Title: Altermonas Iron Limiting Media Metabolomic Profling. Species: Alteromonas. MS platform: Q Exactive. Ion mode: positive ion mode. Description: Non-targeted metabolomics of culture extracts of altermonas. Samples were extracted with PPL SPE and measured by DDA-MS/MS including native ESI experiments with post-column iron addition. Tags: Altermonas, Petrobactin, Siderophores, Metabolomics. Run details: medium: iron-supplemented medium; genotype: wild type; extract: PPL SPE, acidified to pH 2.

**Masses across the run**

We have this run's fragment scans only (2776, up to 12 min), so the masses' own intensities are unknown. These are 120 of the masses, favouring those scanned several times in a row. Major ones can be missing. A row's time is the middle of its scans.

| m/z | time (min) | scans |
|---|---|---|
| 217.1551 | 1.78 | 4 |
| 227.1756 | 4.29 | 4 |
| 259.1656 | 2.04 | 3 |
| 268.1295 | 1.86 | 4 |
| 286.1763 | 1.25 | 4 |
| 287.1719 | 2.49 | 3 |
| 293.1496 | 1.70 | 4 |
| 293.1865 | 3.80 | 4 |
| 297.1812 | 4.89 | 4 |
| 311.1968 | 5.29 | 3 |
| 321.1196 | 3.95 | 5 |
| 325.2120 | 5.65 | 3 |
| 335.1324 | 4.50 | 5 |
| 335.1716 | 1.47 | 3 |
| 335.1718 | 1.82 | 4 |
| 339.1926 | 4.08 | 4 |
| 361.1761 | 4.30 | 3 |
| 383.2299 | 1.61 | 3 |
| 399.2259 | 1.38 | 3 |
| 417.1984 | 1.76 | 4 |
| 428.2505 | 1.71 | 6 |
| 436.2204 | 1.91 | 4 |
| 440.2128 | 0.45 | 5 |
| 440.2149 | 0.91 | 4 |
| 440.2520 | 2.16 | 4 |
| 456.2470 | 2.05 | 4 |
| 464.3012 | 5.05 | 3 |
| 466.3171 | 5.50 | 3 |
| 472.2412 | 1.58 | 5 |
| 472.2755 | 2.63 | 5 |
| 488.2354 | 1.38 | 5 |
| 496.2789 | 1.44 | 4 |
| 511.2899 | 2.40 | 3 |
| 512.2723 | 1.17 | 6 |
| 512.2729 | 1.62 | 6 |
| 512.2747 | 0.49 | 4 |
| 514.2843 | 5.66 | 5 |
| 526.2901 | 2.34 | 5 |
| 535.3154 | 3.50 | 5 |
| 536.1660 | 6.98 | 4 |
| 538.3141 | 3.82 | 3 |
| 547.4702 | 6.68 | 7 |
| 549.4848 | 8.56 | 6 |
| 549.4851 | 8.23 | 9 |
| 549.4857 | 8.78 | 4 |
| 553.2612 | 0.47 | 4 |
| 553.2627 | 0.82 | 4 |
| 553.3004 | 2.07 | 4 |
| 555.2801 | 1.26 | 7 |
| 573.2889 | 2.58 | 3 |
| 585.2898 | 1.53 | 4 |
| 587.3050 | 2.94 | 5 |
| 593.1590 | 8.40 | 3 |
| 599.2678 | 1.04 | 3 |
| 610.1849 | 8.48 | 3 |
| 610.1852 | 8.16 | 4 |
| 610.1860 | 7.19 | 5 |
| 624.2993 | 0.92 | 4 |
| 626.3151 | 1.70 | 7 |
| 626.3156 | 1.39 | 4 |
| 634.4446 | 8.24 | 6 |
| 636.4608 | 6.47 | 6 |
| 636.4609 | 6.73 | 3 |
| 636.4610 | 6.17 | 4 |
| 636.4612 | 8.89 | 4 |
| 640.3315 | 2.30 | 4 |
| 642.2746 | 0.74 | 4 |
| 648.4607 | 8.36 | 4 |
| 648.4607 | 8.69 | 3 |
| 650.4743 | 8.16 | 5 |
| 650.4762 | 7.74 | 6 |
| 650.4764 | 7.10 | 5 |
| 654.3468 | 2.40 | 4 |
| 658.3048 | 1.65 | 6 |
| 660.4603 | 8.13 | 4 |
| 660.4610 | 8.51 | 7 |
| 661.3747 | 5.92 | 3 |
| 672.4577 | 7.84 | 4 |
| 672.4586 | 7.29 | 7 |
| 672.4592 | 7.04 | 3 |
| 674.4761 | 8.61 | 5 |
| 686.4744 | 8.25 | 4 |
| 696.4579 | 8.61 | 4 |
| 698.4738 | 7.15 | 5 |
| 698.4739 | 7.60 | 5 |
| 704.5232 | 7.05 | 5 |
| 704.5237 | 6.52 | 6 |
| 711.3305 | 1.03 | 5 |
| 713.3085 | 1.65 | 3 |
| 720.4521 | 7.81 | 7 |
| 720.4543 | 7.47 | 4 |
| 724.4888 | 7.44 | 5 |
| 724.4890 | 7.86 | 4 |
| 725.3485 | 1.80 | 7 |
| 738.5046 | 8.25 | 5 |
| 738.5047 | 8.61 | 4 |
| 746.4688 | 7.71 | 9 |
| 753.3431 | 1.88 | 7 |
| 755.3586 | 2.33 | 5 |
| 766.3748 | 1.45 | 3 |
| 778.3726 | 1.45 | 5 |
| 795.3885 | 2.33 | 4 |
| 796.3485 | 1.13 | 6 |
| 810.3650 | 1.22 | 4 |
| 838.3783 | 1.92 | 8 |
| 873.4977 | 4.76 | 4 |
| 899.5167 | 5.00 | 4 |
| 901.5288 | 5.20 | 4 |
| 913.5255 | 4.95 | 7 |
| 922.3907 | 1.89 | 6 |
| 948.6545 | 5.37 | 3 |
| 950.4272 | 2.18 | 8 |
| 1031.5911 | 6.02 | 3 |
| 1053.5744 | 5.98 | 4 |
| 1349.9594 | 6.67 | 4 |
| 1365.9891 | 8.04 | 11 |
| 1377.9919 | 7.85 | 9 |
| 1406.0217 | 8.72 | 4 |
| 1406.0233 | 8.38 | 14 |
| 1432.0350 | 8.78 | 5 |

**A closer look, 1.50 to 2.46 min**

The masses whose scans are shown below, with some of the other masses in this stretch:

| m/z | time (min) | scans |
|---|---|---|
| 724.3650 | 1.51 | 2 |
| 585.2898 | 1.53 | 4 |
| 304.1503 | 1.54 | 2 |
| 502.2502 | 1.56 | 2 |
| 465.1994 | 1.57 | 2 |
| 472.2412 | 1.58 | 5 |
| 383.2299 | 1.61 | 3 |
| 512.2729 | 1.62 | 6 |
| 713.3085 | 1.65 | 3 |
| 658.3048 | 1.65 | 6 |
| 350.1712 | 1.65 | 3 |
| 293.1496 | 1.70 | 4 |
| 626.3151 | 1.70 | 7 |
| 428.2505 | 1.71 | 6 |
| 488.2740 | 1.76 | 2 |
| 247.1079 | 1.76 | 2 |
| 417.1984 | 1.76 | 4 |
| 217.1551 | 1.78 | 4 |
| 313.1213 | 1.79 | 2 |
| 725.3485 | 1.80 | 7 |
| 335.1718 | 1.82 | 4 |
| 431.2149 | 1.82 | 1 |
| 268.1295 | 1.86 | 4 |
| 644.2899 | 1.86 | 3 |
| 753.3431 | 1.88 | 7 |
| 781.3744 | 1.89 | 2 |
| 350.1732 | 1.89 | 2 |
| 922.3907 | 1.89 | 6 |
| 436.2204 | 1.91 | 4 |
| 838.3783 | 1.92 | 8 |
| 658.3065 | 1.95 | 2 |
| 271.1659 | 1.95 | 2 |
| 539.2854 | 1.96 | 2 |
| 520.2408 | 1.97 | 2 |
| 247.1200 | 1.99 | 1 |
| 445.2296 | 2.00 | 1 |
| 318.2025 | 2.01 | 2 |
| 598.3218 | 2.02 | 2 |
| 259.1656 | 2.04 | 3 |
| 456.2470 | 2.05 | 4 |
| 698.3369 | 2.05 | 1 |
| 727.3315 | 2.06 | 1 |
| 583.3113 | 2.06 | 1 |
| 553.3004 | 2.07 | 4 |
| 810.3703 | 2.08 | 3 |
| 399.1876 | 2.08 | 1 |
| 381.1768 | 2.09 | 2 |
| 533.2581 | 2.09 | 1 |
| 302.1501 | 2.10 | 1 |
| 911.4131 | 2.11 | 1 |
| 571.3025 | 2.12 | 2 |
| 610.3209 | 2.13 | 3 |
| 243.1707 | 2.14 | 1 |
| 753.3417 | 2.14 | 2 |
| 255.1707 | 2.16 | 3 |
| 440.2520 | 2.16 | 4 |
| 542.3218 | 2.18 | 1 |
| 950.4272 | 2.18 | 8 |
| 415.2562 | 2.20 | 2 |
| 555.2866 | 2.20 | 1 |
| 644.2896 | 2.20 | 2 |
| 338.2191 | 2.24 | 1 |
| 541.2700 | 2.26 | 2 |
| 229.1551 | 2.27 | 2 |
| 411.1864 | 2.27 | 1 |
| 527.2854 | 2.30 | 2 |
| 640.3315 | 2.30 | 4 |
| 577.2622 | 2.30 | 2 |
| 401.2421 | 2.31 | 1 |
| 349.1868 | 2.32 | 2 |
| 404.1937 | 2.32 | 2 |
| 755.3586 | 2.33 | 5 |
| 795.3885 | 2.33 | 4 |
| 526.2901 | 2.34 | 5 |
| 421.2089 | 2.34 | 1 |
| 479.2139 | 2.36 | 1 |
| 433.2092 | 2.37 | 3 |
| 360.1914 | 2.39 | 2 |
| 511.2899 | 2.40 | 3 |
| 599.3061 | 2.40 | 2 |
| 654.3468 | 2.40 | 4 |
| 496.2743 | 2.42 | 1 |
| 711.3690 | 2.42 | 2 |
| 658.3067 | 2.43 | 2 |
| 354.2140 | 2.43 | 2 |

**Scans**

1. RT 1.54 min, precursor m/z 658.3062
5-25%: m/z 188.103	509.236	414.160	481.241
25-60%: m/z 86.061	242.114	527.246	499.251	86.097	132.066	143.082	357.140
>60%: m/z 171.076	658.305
Ion C27H44N7O12+, likely [M+H]+ of C27H43N7O12; structure open. Estimated probability 0.81.
Assigned peaks:
- 86.061 C4H8NO+
- 86.097 C5H12N+
- 132.066 C5H10NO3+
- 143.082 C6H11N2O2+
- 171.076 C7H11N2O3+
- 188.103 C7H14N3O3+
- 242.114 C10H16N3O4+
- 527.246 C22H35N6O9+ (loss of C5H9NO3)
- 658.305 C27H44N7O12+ (precursor)

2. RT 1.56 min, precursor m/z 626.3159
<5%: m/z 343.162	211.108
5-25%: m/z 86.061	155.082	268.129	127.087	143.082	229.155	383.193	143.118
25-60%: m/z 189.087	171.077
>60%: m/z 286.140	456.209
Ion C27H44N7O10+, likely [M+H]+ of C27H43N7O10; structure open. Estimated probability 0.86.
Assigned peaks:
- 86.061 C4H8NO+
- 127.087 C6H11N2O+
- 143.082 C6H11N2O2+
- 143.118 C7H15N2O+
- 155.082 C7H11N2O2+
- 171.077 C7H11N2O3+
- 189.087 C7H13N2O4+
- 229.155 C11H21N2O3+
- 268.129 C12H18N3O4+
- 286.140 C12H20N3O5+
- 456.209 C19H30N5O8+ (loss of C8H14N2O2)

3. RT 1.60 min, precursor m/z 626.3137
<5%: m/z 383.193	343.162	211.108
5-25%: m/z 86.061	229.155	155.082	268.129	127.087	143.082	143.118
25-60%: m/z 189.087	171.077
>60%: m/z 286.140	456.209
Ion C27H44N7O10+, likely [M+H]+ of C27H43N7O10; structure open. Estimated probability 0.86.
Assigned peaks:
- 86.061 C4H8NO+
- 127.087 C6H11N2O+
- 143.082 C6H11N2O2+
- 143.118 C7H15N2O+
- 155.082 C7H11N2O2+
- 171.077 C7H11N2O3+
- 189.087 C7H13N2O4+
- 229.155 C11H21N2O3+
- 268.129 C12H18N3O4+
- 286.140 C12H20N3O5+
- 456.209 C19H30N5O8+ (loss of C8H14N2O2)

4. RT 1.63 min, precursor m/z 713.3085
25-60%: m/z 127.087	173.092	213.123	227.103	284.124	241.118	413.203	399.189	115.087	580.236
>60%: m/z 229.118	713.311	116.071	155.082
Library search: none. Formula candidates: C28H49N4O17+, score 0.22. By mass alone: 173.092 C7H13N2O3+, 155.082 C7H11N2O2+, 127.087 C6H11N2O+, 116.071 C5H10NO2+, 115.087 C5H11N2O+.

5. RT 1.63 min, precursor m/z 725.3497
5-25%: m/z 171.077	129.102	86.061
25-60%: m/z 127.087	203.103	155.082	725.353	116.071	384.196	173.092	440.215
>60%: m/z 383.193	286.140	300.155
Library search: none. No confident formula. By mass alone: 173.092 C7H13N2O3+, 171.077 C7H11N2O3+, 155.082 C7H11N2O2+, 129.102 C6H13N2O+, 127.087 C6H11N2O+, 116.071 C5H10NO2+, 86.061 C4H8NO+.

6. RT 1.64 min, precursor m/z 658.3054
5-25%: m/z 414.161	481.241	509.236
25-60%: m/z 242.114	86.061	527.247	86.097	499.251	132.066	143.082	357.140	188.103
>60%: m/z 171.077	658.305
Ion C27H44N7O12+, likely [M+H]+ of C27H43N7O12; structure open. Estimated probability 0.81.
Assigned peaks:
- 86.061 C4H8NO+
- 86.097 C5H12N+
- 132.066 C5H10NO3+
- 143.082 C6H11N2O2+
- 171.077 C7H11N2O3+
- 188.103 C7H14N3O3+
- 242.114 C10H16N3O4+
- 414.161 C15H28NO12+
- 527.247 C22H35N6O9+ (loss of C5H9NO3)
- 658.305 C27H44N7O12+ (precursor)

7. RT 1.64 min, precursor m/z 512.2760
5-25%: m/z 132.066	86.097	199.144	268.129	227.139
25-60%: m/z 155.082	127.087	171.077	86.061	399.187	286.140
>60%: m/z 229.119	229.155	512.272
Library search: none. Formula candidates: C28H38N3O6+, score 0.73. Top candidate: [M+H]+ of C28H37N3O6. If C28H38N3O6+: fragments: 286.140 C12H20N3O5+, 268.129 C12H18N3O4+, 229.155 C11H21N2O3+, 229.119 C10H17N2O4+, 227.139 C11H19N2O3+, 199.144 C10H19N2O2+, 171.077 C7H11N2O3+, 155.082 C7H11N2O2+, 132.066 C5H10NO3+, 127.087 C6H11N2O+, 86.097 C5H12N+, 86.061 C4H8NO+.

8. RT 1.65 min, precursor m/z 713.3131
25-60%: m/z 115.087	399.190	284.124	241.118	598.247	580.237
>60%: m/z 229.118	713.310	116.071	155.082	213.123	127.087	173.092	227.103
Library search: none. No confident formula. By mass alone: 173.092 C7H13N2O3+, 155.082 C7H11N2O2+, 127.087 C6H11N2O+, 116.071 C5H10NO2+, 115.087 C5H11N2O+.

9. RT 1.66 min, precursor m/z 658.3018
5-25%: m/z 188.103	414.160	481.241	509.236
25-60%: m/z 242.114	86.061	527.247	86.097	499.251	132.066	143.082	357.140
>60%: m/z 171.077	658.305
Ion C27H44N7O12+, likely [M+H]+ of C27H43N7O12; structure open. Estimated probability 0.81.
Assigned peaks:
- 86.061 C4H8NO+
- 86.097 C5H12N+
- 132.066 C5H10NO3+
- 143.082 C6H11N2O2+
- 171.077 C7H11N2O3+
- 188.103 C7H14N3O3+
- 242.114 C10H16N3O4+
- 414.160 C15H28NO12+
- 527.247 C22H35N6O9+ (loss of C5H9NO3)
- 658.305 C27H44N7O12+ (precursor)

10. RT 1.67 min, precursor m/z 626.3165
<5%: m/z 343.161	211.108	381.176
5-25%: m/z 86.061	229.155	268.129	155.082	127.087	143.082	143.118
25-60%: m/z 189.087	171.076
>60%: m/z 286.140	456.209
Ion C27H44N7O10+, likely [M+H]+ of C27H43N7O10; structure open. Estimated probability 0.86.
Assigned peaks:
- 86.061 C4H8NO+
- 127.087 C6H11N2O+
- 143.082 C6H11N2O2+
- 143.118 C7H15N2O+
- 155.082 C7H11N2O2+
- 171.076 C7H11N2O3+
- 189.087 C7H13N2O4+
- 229.155 C11H21N2O3+
- 268.129 C12H18N3O4+
- 286.140 C12H20N3O5+
- 456.209 C19H30N5O8+ (loss of C8H14N2O2)

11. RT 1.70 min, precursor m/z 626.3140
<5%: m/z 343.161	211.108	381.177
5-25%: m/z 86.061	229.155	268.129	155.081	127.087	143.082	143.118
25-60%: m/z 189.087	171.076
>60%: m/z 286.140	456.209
Ion C27H44N7O10+, likely [M+H]+ of C27H43N7O10; structure open. Estimated probability 0.86.
Assigned peaks:
- 86.061 C4H8NO+
- 127.087 C6H11N2O+
- 143.082 C6H11N2O2+
- 143.118 C7H15N2O+
- 155.081 C7H11N2O2+
- 171.076 C7H11N2O3+
- 189.087 C7H13N2O4+
- 229.155 C11H21N2O3+
- 268.129 C12H18N3O4+
- 286.140 C12H20N3O5+
- 456.209 C19H30N5O8+ (loss of C8H14N2O2)

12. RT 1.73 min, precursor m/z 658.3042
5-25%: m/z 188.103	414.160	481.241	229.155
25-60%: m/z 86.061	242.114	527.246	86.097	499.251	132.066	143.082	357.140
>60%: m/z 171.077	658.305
Ion C27H44N7O12+, likely [M+H]+ of C27H43N7O12; structure open. Estimated probability 0.81.
Assigned peaks:
- 86.061 C4H8NO+
- 86.097 C5H12N+
- 132.066 C5H10NO3+
- 143.082 C6H11N2O2+
- 171.077 C7H11N2O3+
- 188.103 C7H14N3O3+
- 229.155 C11H21N2O3+
- 242.114 C10H16N3O4+
- 527.246 C22H35N6O9+ (loss of C5H9NO3)
- 658.305 C27H44N7O12+ (precursor)

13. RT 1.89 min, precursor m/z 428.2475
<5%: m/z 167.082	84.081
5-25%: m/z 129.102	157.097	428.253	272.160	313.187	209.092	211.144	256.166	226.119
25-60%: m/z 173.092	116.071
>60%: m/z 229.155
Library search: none. No confident formula. By mass alone: 173.092 C7H13N2O3+, 157.097 C7H13N2O2+, 129.102 C6H13N2O+, 116.071 C5H10NO2+.

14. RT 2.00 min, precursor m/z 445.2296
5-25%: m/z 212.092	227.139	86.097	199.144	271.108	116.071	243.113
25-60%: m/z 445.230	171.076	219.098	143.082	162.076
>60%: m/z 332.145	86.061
Ion C19H33N4O8+, likely [M+H]+ of C19H32N4O8; structure open. Estimated probability 0.99.
Assigned peaks:
- 86.061 C4H8NO+
- 86.097 C5H12N+
- 116.071 C5H10NO2+
- 143.082 C6H11N2O2+
- 162.076 C6H12NO4+
- 171.076 C7H11N2O3+
- 199.144 C10H19N2O2+
- 212.092 C10H14NO4+
- 219.098 C8H15N2O5+
- 227.139 C11H19N2O3+
- 243.113 C14H15N2O2+
- 332.145 C13H22N3O7+ (loss of C6H11NO)
- 445.230 C19H33N4O8+ (precursor)

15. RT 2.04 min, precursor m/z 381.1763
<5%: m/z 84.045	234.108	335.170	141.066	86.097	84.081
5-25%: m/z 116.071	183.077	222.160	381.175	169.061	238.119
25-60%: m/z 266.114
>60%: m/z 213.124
Ion C17H25N4O6+, likely [M+H]+ of C17H24N4O6; structure open. Estimated probability 0.98. Likely class: Polypeptides.
Assigned peaks:
- 116.071 C5H10NO2+
- 169.061 C7H9N2O3+
- 183.077 C8H11N2O3+ (loss of C9H14N2O3)
- 213.124 C10H17N2O3+ (loss of C7H8N2O3)
- 222.160 C12H20N3O+ (loss of C5H5NO5)
- 238.119 C11H16N3O3+ (loss of C6H9NO3)
- 266.114 C12H16N3O4+ (loss of C5H9NO2)
- 381.175 C17H25N4O6+ (precursor)
Possible structures for C17H24N4O6 [M+H]+ (probability):
- O=C1CCC(C(=O)NCC(=O)N2CCCC2C(=O)N2CCCC2C(=O)O)N1 (in silico) (0.19)
- something else (0.81)

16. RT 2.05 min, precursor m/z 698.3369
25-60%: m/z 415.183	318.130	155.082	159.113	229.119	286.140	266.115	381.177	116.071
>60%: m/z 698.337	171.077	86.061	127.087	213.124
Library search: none. No confident formula. By mass alone: 171.077 C7H11N2O3+, 159.113 C7H15N2O2+, 155.082 C7H11N2O2+, 127.087 C6H11N2O+, 116.071 C5H10NO2+, 86.061 C4H8NO+.

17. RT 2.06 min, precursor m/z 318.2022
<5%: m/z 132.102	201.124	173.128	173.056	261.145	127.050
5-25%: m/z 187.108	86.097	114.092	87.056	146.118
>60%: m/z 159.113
Ion C14H28N3O5+, likely [M+H]+ of C14H27N3O5; structure open. Estimated probability 0.96. Likely class: Carboxylic acids and derivatives.
Assigned peaks:
- 86.097 C5H12N+
- 87.056 C3H7N2O+
- 114.092 C6H12NO+
- 132.102 C6H14NO2+ (loss of C8H14N2O3)
- 146.118 C7H16NO2+ (loss of C7H12N2O3)
- 159.113 C7H15N2O2+ (loss of C7H13NO3)
- 187.108 C8H15N2O3+ (loss of C6H13NO2)
- 201.124 C9H17N2O3+ (loss of C5H11NO2)
Possible structures for C14H27N3O5 [M+H]+ (probability):
- Ser-Val-Leu, CC(C)CC(NC(=O)C(NC(=O)C(N)CO)C(C)C)C(=O)O (0.25)
- Ser-Val-Ile, CCC(C)C(NC(=O)C(NC(=O)C(N)CO)C(C)C)C(=O)O (0.12)
- something else (0.63)

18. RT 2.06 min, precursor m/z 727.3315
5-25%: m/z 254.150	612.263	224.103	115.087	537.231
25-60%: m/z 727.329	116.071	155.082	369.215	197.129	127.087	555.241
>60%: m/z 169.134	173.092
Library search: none. No confident formula. By mass alone: 173.092 C7H13N2O3+, 169.134 C9H17N2O+, 155.082 C7H11N2O2+, 127.087 C6H11N2O+, 116.071 C5H10NO2+, 115.087 C5H11N2O+.

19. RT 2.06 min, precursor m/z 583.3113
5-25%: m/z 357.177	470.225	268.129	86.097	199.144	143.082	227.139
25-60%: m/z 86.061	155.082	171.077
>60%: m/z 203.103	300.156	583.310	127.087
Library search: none. No confident formula. By mass alone: 171.077 C7H11N2O3+, 155.082 C7H11N2O2+, 143.082 C6H11N2O2+, 127.087 C6H11N2O+, 86.097 C5H12N+, 86.061 C4H8NO+. Commonly read as 86.097 (leucine or isoleucine immonium), though other structures fit.

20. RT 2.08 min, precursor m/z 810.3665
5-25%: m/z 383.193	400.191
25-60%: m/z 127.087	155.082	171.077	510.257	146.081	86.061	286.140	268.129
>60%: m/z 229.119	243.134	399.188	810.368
Best ion formula, uncertain: C34H52N9O14+. A better scan would help confirm this. Estimated probability 0.61.
Assigned peaks:
- 86.061 C4H8NO+
- 127.087 C6H11N2O+
- 146.081 C6H12NO3+
- 155.082 C7H11N2O2+
- 171.077 C7H11N2O3+
- 229.119 C10H17N2O4+
- 243.134 C11H19N2O4+
- 268.129 C12H18N3O4+
- 286.140 C12H20N3O5+
- 810.368 C34H52N9O14+ (precursor)

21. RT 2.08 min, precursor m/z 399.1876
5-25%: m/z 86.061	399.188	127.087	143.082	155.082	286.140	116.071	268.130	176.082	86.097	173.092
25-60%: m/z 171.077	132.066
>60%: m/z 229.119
Ion C17H27N4O7+, likely [M+H]+ of C17H26N4O7; structure open. Estimated probability 0.76.
Assigned peaks:
- 86.061 C4H8NO+
- 86.097 C5H12N+
- 116.071 C5H10NO2+
- 127.087 C6H11N2O+
- 132.066 C5H10NO3+
- 143.082 C6H11N2O2+
- 155.082 C7H11N2O2+
- 171.077 C7H11N2O3+
- 173.092 C7H13N2O3+
- 176.082 C9H10N3O+
- 229.119 C10H17N2O4+ (loss of C7H10N2O3)
- 268.130 C12H18N3O4+ (loss of C5H9NO3)
- 286.140 C12H20N3O5+ (loss of C5H7NO2)
- 399.188 C17H27N4O7+ (precursor)

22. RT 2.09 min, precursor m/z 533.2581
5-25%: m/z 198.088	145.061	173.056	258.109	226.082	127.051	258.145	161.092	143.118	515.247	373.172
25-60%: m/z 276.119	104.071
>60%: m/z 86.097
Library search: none. Formula candidates: C21H37N6O10+, score 0.17. By mass alone: 173.056 C6H9N2O4+, 161.092 C6H13N2O3+, 145.061 C5H9N2O3+, 143.118 C7H15N2O+, 127.051 C5H7N2O2+, 104.071 C4H10NO2+, 86.097 C5H12N+. Commonly read as 86.097 (leucine or isoleucine immonium), though other structures fit.

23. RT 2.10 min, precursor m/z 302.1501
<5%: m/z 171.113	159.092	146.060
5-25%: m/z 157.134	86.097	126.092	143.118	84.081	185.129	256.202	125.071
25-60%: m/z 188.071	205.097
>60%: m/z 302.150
[M+H]+ of C16H19N3O3; a weak lead is prolyltryptophan, O=C(O)C(Cc1c[nH]c2ccccc12)NC(=O)C1CCCN1 or something close to it. Estimated probability 0.64. Likely class: Carboxylic acids and derivatives.
Assigned peaks:
- 84.081 C5H10N+
- 86.097 C5H12N+
- 125.071 C6H9N2O+ (loss of C10H11NO2)
- 126.092 C7H12NO+ (loss of C9H8N2O2)
- 143.118 C7H15N2O+ (loss of C9H5NO2)
- 146.060 C9H8NO+ (loss of C7H12N2O2)
- 159.092 C10H11N2+ (loss of C6H9NO3)
- 171.113 C8H15N2O2+ (loss of C8H5NO)
- 188.071 C11H10NO2+ (loss of C5H10N2O)
- 205.097 C11H13N2O2+ (loss of C5H7NO)
- 302.150 C16H20N3O3+ (precursor)

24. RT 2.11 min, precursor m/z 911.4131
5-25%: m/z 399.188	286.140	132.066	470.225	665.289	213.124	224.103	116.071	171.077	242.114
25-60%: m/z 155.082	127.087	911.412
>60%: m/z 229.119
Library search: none. No confident formula. By mass alone: 171.077 C7H11N2O3+, 155.082 C7H11N2O2+, 132.066 C5H10NO3+, 127.087 C6H11N2O+, 116.071 C5H10NO2+.

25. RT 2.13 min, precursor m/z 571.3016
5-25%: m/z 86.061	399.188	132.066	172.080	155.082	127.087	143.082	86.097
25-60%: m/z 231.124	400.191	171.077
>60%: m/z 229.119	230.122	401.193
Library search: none. No confident formula. By mass alone: 171.077 C7H11N2O3+, 155.082 C7H11N2O2+, 143.082 C6H11N2O2+, 132.066 C5H10NO3+, 127.087 C6H11N2O+, 86.097 C5H12N+, 86.061 C4H8NO+.

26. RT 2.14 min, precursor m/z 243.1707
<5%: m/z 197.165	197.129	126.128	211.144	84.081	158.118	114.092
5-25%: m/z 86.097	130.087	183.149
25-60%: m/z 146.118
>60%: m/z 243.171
Ion C12H23N2O3+, likely [M+H]+ of C12H22N2O3; structure open. Estimated probability 0.90. Likely class: Carboxylic acids and derivatives.
Assigned peaks:
- 86.097 C5H12N+ (loss of C7H11NO3)
- 126.128 C8H16N+ (loss of C4H7NO3)
- 130.087 C6H12NO2+ (loss of C6H11NO)
- 146.118 C7H16NO2+ (loss of C5H7NO)
- 183.149 C10H19N2O+ (loss of C2H4O2)
- 197.129 C10H17N2O2+ (loss of C2H6O)
- 197.165 C11H21N2O+ (loss of CH2O2)
- 211.144 C11H19N2O2+ (loss of CH4O)
- 243.171 C12H23N2O3+ (precursor)

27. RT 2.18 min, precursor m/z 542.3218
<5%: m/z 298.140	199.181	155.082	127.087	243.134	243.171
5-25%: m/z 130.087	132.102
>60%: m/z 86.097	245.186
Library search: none. No confident formula. By mass alone: 132.102 C6H14NO2+, 130.087 C6H12NO2+, 86.097 C5H12N+. Commonly read as 86.097 (leucine or isoleucine immonium), though other structures fit.

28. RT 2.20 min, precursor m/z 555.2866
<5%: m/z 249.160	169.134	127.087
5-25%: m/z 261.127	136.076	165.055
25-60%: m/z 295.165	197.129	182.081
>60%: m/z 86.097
Ion formula C26H43N4O7S+; adduct and structure open. Estimated probability 0.95. Likely class: Polypeptides.
Assigned peaks:
- 86.097 C5H12N+
- 136.076 C8H10NO+
- 165.055 C9H9O3+
- 182.081 C9H12NO3+
- 197.129 C10H17N2O2+
- 295.165 C15H23N2O4+

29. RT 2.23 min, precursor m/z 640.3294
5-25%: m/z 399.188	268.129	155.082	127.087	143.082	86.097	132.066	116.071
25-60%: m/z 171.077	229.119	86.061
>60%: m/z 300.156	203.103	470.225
Best ion formula, uncertain: C28H46N7O10+. Estimated probability 0.58.
Assigned peaks:
- 86.061 C4H8NO+
- 86.097 C5H12N+
- 116.071 C5H10NO2+
- 127.087 C6H11N2O+
- 132.066 C5H10NO3+
- 143.082 C6H11N2O2+
- 155.082 C7H11N2O2+
- 171.077 C7H11N2O3+
- 203.103 C8H15N2O4+
- 229.119 C10H17N2O4+
- 268.129 C12H18N3O4+
- 300.156 C13H22N3O5+
- 399.188 C17H27N4O7+
- 470.225 C20H32N5O8+ (loss of C8H14N2O2)

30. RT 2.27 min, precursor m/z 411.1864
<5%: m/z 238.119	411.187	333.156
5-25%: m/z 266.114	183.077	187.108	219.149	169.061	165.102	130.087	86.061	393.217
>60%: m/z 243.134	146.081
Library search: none. No confident formula. By mass alone: 169.061 C7H9N2O3+, 165.102 C9H13N2O+, 146.081 C6H12NO3+, 130.087 C6H12NO2+, 86.061 C4H8NO+.

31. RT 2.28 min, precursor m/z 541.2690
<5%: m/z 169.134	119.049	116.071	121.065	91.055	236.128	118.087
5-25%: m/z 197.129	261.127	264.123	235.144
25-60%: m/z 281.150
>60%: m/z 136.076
Ion formula C25H41N4O7S+; adduct and structure open. Estimated probability 0.94. Likely class: Polypeptides.
Assigned peaks:
- 136.076 C8H10NO+
- 169.134 C9H17N2O+
- 197.129 C10H17N2O2+
- 235.144 C13H19N2O2+
- 264.123 C14H18NO4+
- 281.150 C14H21N2O4+

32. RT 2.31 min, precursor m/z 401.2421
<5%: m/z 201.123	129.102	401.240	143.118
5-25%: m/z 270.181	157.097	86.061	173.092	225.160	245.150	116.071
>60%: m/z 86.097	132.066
Ion C18H33N4O6+, likely [M+H]+ of C18H32N4O6; structure open. Estimated probability 0.97.
Assigned peaks:
- 86.061 C4H8NO+
- 86.097 C5H12N+
- 116.071 C5H10NO2+
- 132.066 C5H10NO3+
- 157.097 C7H13N2O2+
- 173.092 C7H13N2O3+
- 201.123 C9H17N2O3+
- 225.160 C12H21N2O2+ (loss of C6H12N2O4)
- 245.150 C11H21N2O4+ (loss of C7H12N2O2)
- 270.181 C13H24N3O3+ (loss of C5H9NO3)
- 401.240 C18H33N4O6+ (precursor)

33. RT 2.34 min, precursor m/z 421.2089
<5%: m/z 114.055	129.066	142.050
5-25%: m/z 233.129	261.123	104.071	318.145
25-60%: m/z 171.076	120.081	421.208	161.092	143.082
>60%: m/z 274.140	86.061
Ion C20H29N4O6+, likely [M+H]+ of C20H28N4O6; structure open. Estimated probability 1.00. Likely class: Carboxylic acids and derivatives.
Assigned peaks:
- 86.061 C4H8NO+
- 104.071 C4H10NO2+
- 114.055 C5H8NO2+
- 120.081 C8H10N+
- 143.082 C6H11N2O2+
- 161.092 C6H13N2O3+
- 171.076 C7H11N2O3+
- 233.129 C13H17N2O2+ (loss of C7H12N2O4)
- 261.123 C14H17N2O3+ (loss of C6H12N2O3)
- 274.140 C11H20N3O5+ (loss of C9H9NO)
- 318.145 C16H20N3O4+ (loss of C4H9NO2)
- 421.208 C20H29N4O6+ (precursor)

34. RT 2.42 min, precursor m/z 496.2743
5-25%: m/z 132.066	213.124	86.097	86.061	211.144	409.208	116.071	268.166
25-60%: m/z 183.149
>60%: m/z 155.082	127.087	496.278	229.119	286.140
Ion C23H38N5O7+, likely [M+H]+ of C23H37N5O7; structure open. Estimated probability 0.98.
Assigned peaks:
- 86.061 C4H8NO+
- 86.097 C5H12N+
- 116.071 C5H10NO2+
- 127.087 C6H11N2O+
- 132.066 C5H10NO3+
- 155.082 C7H11N2O2+
- 183.149 C10H19N2O+
- 211.144 C11H19N2O2+
- 213.124 C10H17N2O3+
- 229.119 C10H17N2O4+
- 268.166 C13H22N3O3+
- 286.140 C12H20N3O5+
- 409.208 C19H29N4O6+ (loss of C4H9NO)
- 496.278 C23H38N5O7+ (precursor)
Possible structures for C23H37N5O7 [M+H]+ (probability):
- CC(C)CC(NC(=O)C1CCCN1)C(=O)NCC(=O)N1CCCC1C(=O)N1CC(O)CC1C(=O)O (in silico) (0.08)
- CCC(C)C(NC(=O)C1CCCN1)C(=O)NCC(=O)N1CCCC1C(=O)N1CC(O)CC1C(=O)O (in silico) (0.03)
- something else (0.89)

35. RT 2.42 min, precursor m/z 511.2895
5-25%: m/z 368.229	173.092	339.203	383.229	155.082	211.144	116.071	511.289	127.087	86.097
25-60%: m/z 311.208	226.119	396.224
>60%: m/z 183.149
Ion C23H39N6O7+, likely [M+H]+ of C23H38N6O7; structure open. Estimated probability 0.93.
Assigned peaks:
- 86.097 C5H12N+
- 116.071 C5H10NO2+
- 127.087 C6H11N2O+
- 155.082 C7H11N2O2+
- 173.092 C7H13N2O3+
- 183.149 C10H19N2O+
- 211.144 C11H19N2O2+
- 226.119 C10H16N3O3+
- 339.203 C16H27N4O4+ (loss of C7H12N2O3)
- 368.229 C17H30N5O4+ (loss of C6H9NO3)
- 383.229 C18H31N4O5+ (loss of C5H8N2O2)
- 396.224 C18H30N5O5+ (loss of C5H9NO2)
- 511.289 C23H39N6O7+ (precursor)

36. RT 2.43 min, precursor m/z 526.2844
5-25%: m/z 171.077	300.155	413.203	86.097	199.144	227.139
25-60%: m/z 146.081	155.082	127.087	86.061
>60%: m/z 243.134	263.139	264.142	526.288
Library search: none. No confident formula. By mass alone: 171.077 C7H11N2O3+, 155.082 C7H11N2O2+, 146.081 C6H12NO3+, 127.087 C6H11N2O+, 86.097 C5H12N+, 86.061 C4H8NO+.

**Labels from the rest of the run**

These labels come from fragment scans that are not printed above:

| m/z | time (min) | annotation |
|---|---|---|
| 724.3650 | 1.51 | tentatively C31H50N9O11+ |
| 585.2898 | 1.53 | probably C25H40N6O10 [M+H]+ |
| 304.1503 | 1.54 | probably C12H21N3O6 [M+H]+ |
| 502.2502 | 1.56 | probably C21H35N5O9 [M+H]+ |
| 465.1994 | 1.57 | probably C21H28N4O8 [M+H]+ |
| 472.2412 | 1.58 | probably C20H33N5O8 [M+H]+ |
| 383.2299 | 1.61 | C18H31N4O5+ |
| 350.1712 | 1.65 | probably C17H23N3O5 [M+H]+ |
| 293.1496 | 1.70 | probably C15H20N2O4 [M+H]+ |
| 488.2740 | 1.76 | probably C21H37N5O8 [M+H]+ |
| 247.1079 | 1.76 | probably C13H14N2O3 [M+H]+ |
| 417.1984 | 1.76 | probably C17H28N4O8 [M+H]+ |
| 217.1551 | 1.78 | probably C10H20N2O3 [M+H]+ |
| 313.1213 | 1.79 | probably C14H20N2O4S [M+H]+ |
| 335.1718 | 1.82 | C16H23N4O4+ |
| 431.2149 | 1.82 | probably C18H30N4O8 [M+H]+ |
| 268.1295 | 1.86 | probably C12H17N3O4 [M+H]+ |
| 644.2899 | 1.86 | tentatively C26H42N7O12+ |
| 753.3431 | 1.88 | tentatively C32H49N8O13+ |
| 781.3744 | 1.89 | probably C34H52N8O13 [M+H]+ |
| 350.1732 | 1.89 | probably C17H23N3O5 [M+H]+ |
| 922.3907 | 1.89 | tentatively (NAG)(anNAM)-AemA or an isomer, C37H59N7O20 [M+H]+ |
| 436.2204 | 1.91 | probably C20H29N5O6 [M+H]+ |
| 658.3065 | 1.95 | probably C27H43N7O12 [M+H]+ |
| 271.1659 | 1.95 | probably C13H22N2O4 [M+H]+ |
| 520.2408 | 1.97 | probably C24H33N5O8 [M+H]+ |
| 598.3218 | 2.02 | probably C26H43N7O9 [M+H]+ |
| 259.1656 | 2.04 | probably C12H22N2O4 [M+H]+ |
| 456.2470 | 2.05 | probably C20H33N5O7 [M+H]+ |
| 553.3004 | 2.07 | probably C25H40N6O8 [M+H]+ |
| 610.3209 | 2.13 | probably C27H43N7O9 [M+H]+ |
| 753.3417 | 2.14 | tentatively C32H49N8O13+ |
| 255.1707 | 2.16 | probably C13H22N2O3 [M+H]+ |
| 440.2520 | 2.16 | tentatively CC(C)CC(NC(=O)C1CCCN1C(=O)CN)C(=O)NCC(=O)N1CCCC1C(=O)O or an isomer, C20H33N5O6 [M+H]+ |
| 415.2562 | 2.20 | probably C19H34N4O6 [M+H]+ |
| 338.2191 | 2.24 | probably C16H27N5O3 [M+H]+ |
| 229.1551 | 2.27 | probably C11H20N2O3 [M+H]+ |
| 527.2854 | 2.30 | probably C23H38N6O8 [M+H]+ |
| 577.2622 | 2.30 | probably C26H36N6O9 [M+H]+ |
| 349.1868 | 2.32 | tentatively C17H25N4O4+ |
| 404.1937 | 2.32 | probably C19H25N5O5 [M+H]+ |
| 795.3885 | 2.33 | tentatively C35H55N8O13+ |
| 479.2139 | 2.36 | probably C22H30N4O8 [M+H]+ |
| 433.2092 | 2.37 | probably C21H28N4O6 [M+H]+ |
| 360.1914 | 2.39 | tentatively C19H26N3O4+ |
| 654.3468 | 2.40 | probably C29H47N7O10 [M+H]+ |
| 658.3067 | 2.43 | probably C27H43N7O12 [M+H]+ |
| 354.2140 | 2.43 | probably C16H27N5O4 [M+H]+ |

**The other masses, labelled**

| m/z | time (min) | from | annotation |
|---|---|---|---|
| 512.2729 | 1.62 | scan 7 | unknown |
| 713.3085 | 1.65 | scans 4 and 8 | unknown |
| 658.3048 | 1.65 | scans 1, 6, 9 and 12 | probably C27H43N7O12 [M+H]+ |
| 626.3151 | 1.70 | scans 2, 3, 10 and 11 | probably C27H43N7O10 [M+H]+ |
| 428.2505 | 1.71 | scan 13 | unknown |
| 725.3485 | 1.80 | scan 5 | unknown |
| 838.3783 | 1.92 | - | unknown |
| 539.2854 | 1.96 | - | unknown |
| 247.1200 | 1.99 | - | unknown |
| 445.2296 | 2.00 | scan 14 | probably C19H32N4O8 [M+H]+ |
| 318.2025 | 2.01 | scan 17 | probably C14H27N3O5 [M+H]+ |
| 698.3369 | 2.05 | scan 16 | unknown |
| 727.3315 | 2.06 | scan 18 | unknown |
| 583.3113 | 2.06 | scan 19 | unknown |
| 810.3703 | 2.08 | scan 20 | tentatively C34H52N9O14+ |
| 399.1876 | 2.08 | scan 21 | probably C17H26N4O7 [M+H]+ |
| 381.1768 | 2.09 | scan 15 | probably C17H24N4O6 [M+H]+ |
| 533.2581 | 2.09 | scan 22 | unknown |
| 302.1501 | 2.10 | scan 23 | tentatively prolyltryptophan or an isomer, C16H19N3O3 [M+H]+ |
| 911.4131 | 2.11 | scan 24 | unknown |
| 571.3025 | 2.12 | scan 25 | unknown |
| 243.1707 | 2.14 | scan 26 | probably C12H22N2O3 [M+H]+ |
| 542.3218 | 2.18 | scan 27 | unknown |
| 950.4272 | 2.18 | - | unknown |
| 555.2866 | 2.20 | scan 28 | C26H43N4O7S+ |
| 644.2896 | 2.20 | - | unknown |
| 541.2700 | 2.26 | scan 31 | C25H41N4O7S+ |
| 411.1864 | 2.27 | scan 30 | unknown |
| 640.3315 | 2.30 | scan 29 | tentatively C28H46N7O10+ |
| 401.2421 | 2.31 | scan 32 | probably C18H32N4O6 [M+H]+ |
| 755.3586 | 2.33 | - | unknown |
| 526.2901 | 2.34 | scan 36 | unknown |
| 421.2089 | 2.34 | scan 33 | probably C20H28N4O6 [M+H]+ |
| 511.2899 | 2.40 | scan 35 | probably C23H38N6O7 [M+H]+ |
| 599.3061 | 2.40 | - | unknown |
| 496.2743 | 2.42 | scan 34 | probably C23H37N5O7 [M+H]+ |
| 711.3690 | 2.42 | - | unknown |